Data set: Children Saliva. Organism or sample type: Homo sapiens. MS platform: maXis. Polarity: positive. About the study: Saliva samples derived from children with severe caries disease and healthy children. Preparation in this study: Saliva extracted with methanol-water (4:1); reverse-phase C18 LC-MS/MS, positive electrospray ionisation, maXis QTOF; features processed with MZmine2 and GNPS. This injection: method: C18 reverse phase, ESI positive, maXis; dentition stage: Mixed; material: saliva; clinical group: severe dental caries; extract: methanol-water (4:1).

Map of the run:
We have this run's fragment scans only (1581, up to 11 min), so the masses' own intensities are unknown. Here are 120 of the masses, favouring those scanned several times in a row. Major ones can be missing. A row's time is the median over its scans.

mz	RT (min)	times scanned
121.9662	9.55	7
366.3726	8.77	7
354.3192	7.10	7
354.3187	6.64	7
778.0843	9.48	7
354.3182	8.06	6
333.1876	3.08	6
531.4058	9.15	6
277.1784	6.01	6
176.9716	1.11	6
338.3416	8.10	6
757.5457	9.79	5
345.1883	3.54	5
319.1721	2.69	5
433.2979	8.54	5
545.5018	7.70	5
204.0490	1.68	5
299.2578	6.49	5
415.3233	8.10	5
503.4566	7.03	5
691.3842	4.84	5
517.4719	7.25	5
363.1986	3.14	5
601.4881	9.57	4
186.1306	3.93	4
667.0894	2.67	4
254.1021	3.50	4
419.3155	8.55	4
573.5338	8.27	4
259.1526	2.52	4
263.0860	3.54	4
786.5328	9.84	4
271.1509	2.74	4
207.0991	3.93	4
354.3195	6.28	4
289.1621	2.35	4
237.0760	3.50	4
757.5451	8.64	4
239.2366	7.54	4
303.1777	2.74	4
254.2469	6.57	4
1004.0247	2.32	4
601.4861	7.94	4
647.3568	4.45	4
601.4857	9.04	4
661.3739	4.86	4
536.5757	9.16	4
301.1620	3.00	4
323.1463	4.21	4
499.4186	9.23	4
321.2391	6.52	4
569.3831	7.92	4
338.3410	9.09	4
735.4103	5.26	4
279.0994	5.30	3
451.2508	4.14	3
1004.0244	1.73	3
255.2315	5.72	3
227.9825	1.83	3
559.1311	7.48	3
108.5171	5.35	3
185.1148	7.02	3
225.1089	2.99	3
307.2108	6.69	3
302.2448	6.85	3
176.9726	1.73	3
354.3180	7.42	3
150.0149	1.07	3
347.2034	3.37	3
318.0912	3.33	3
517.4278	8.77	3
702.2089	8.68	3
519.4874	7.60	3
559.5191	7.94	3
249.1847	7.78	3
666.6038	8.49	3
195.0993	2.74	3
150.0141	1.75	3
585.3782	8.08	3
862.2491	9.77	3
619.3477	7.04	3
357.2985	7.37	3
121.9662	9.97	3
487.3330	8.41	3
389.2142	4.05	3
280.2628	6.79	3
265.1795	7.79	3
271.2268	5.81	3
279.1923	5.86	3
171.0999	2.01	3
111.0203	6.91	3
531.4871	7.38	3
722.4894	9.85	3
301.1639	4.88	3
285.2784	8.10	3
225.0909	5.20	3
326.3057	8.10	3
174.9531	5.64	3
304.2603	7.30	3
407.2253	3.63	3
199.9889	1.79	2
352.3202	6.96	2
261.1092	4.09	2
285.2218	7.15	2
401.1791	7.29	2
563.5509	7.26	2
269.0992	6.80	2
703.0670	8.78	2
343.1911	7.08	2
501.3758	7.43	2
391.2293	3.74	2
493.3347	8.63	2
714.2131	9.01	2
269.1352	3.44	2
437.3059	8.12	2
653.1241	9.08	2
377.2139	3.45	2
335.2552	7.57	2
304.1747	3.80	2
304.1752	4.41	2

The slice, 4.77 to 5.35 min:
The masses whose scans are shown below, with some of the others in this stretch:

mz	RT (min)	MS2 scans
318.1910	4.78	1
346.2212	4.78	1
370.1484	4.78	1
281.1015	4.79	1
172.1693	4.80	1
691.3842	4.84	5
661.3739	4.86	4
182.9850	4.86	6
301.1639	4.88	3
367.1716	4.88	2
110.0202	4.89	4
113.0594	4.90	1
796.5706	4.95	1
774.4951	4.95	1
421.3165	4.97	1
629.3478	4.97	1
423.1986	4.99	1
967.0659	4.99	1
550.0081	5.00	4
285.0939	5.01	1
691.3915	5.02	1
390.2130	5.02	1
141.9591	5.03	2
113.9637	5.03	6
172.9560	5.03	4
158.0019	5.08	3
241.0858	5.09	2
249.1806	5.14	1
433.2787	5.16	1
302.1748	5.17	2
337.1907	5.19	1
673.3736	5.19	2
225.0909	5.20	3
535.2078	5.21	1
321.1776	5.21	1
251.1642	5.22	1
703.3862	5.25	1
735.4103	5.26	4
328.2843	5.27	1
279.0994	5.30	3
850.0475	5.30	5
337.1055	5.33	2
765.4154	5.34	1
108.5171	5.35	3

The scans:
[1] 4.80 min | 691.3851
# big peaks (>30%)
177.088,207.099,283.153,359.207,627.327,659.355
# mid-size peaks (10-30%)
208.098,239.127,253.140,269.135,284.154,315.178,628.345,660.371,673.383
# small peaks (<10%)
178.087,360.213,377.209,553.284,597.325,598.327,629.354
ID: C42H51N4O5+; most likely C42H50N4O5 as [M+H]+. No structure assigned. This scan alone may not settle the call.
Chance of each structure for C42H50N4O5 [M+H]+: CCC12CC3CC4(CN5CCC67C(=C(C(=O)OC)CC8(CCOC48)C56)Nc4ccccc47)CN4c5ccccc5C5(CCN(CC(O)C1O)C25)C34 0.21; none of these 0.79
Peaks: 659.355 = C41H47N4O4+ loss of CH4O; 597.325 = C39H41N4O2+; 553.284 = C33H37N4O4+; 359.207 = C19H27N4O3+; 315.178 = C14H25N3O5+•; 283.153 = C15H23O5+; 239.127 = C13H19O4+; 208.098 = C11H14NO3+; 207.099 = C10H13N3O2+•; 178.087 = C10H12NO2+; 177.088 = C6H13N2O4+

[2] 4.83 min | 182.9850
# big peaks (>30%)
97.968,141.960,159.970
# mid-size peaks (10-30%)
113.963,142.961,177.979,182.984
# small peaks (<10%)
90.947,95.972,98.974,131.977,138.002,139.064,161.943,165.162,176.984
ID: Reads as inorganic or metal-containing ion.

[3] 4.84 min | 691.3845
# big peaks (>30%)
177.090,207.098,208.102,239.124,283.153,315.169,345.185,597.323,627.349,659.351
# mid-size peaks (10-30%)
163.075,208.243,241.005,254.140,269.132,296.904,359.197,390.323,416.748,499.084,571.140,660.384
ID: C42H51N4O5+; most likely C42H50N4O5 as [M+H]+. No structure assigned. This scan alone may not settle the call.
Chance of each structure for C42H50N4O5 [M+H]+: CCC12CC3CC4(CN5CCC67C(=C(C(=O)OC)CC8(CCOC48)C56)Nc4ccccc47)CN4c5ccccc5C5(CCN(CC(O)C1O)C25)C34 0.21; none of these 0.79
Peaks: 627.349 = C41H45N3O3+•; 597.323 = C39H41N4O2+; 359.197 = C20H27N2O4+; 345.185 = C24H25O2+; 315.169 = C18H23N2O3+; 269.132 = C21H17+; 254.140 = C13H20NO4+; 207.098 = C7H15N2O5+; 177.090 = C11H13O2+; 163.075 = C10H11O2+

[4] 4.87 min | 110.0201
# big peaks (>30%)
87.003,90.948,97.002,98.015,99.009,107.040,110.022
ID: Reads as inorganic or metal-containing ion. This scan alone may not settle the call.

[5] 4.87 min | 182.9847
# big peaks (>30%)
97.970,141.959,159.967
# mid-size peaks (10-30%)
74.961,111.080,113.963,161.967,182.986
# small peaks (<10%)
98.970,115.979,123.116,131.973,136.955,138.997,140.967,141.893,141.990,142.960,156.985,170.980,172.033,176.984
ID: Reads as inorganic or metal-containing ion.

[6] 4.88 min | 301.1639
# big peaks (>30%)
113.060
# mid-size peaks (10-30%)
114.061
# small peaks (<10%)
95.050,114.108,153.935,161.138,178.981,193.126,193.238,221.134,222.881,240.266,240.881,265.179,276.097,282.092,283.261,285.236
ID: Fragments with one fitting formula: 161.138 C6H17N4O+, 113.060 C6H9O2+.

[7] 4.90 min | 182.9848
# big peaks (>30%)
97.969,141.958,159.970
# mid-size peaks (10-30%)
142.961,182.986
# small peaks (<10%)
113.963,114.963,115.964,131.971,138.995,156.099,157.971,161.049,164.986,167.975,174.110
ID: Reads as inorganic or metal-containing ion.

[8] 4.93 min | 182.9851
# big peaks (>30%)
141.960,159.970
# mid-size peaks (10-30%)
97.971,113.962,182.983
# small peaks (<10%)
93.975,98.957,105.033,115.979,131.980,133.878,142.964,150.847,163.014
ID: Reads as inorganic or metal-containing ion.

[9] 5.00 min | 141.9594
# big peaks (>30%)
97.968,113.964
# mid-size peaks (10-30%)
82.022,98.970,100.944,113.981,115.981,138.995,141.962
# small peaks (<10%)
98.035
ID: Reads as inorganic or metal-containing ion. This scan alone may not settle the call.

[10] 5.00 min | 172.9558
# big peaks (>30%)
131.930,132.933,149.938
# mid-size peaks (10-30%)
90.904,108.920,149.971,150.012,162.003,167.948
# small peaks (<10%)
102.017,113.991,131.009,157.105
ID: Reads as inorganic or metal-containing ion.

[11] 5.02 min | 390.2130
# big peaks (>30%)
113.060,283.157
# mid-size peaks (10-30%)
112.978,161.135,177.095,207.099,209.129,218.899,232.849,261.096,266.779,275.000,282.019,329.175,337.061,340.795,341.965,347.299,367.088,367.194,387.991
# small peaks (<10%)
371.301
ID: Tentative composition C18H32NO8+. Some main peaks are unassigned, so the spectrum may be mixed.

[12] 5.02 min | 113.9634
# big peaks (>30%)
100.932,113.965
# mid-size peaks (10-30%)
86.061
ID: Reads as inorganic or metal-containing ion. This scan alone may not settle the call.

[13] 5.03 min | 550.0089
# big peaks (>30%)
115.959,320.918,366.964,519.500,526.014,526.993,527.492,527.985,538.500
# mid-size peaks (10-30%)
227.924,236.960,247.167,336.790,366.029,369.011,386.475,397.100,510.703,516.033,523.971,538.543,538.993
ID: Not annotated.

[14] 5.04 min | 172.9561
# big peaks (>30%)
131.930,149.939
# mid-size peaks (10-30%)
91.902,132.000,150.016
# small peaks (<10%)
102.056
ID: Reads as inorganic or metal-containing ion.

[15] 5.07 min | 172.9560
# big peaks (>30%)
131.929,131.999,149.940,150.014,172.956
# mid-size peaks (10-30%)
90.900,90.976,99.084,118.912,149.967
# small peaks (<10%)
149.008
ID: Reads as inorganic or metal-containing ion.

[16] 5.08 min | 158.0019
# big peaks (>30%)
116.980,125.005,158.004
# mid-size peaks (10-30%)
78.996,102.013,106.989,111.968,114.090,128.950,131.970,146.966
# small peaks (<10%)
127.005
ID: Reads as inorganic or metal-containing ion. This scan alone may not settle the call.

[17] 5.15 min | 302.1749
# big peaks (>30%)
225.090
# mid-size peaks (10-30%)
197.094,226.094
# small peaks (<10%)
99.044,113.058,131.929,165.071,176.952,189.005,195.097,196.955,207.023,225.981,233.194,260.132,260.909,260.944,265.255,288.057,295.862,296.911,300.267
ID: Tentative composition C18H24NO3+. This scan alone may not settle the call.
Peaks: 225.090 = C15H13O2+; 99.044 = C5H7O2+

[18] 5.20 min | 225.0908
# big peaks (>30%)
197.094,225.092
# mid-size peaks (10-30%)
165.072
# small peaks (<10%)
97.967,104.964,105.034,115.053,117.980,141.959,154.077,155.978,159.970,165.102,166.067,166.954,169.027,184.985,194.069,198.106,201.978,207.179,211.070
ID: Ion formula C15H13O2+; adduct and structure open. This scan alone may not settle the call.

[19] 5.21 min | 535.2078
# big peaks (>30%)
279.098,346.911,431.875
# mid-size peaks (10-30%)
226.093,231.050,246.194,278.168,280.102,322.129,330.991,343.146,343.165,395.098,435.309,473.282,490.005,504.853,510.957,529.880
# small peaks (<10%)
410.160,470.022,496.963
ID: Tentative composition C32H32NaO6+. This scan alone may not settle the call. Some main peaks are unassigned, so the spectrum may be mixed.

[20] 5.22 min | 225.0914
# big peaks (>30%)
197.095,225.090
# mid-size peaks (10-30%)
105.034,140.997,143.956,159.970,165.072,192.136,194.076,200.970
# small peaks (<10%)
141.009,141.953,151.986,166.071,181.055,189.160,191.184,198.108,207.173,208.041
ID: Tentative composition C15H13O2+.

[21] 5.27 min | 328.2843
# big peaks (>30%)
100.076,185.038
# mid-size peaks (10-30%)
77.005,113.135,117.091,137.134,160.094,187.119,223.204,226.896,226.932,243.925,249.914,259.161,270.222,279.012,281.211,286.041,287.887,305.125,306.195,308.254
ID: Fragments with one fitting formula: 117.091 C6H13O2+, 100.076 C5H10NO+.

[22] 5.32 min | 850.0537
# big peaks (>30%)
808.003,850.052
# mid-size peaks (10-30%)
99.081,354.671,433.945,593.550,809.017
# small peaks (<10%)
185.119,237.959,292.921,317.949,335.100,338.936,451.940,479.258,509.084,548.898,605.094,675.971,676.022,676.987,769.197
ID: Mass differences fit C3H6 to 808.003. Fragments with one fitting formula: 99.081 C6H11O+.

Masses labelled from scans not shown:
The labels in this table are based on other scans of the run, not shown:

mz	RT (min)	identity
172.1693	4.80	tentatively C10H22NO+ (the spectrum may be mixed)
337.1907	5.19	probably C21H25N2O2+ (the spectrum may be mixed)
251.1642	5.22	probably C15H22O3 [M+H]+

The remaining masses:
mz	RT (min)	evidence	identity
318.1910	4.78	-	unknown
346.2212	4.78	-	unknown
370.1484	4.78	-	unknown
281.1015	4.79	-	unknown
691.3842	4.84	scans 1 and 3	probably C42H50N4O5 [M+H]+
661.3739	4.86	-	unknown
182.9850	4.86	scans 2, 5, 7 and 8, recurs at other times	probably an inorganic or metal-containing ion (perhaps background, or a peak's tail)
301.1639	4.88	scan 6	unknown
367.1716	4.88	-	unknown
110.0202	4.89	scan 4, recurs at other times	probably an inorganic or metal-containing ion (perhaps background, or a peak's tail)
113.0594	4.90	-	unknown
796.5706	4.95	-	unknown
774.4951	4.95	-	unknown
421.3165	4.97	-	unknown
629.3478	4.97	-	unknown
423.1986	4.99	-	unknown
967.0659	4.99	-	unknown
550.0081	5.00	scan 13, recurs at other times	unknown (perhaps background, or a peak's tail)
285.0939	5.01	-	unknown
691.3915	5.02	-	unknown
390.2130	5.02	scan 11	tentatively C18H32NO8+ (the spectrum may be mixed)
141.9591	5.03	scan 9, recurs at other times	probably an inorganic or metal-containing ion (perhaps background, or a peak's tail)
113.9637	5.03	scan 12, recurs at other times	probably an inorganic or metal-containing ion (perhaps background, or a peak's tail)
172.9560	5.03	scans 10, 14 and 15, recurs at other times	probably an inorganic or metal-containing ion (perhaps background, or a peak's tail)
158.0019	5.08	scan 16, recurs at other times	probably an inorganic or metal-containing ion (perhaps background, or a peak's tail)
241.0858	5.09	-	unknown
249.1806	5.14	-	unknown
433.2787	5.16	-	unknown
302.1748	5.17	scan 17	tentatively C18H24NO3+
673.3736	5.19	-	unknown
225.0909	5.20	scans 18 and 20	probably C15H13O2+
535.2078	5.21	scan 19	tentatively C32H32NaO6+ (the spectrum may be mixed)
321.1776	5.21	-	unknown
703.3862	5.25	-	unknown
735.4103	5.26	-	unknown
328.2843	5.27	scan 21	unknown
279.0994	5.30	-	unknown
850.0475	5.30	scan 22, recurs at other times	unknown (perhaps background, or a peak's tail)
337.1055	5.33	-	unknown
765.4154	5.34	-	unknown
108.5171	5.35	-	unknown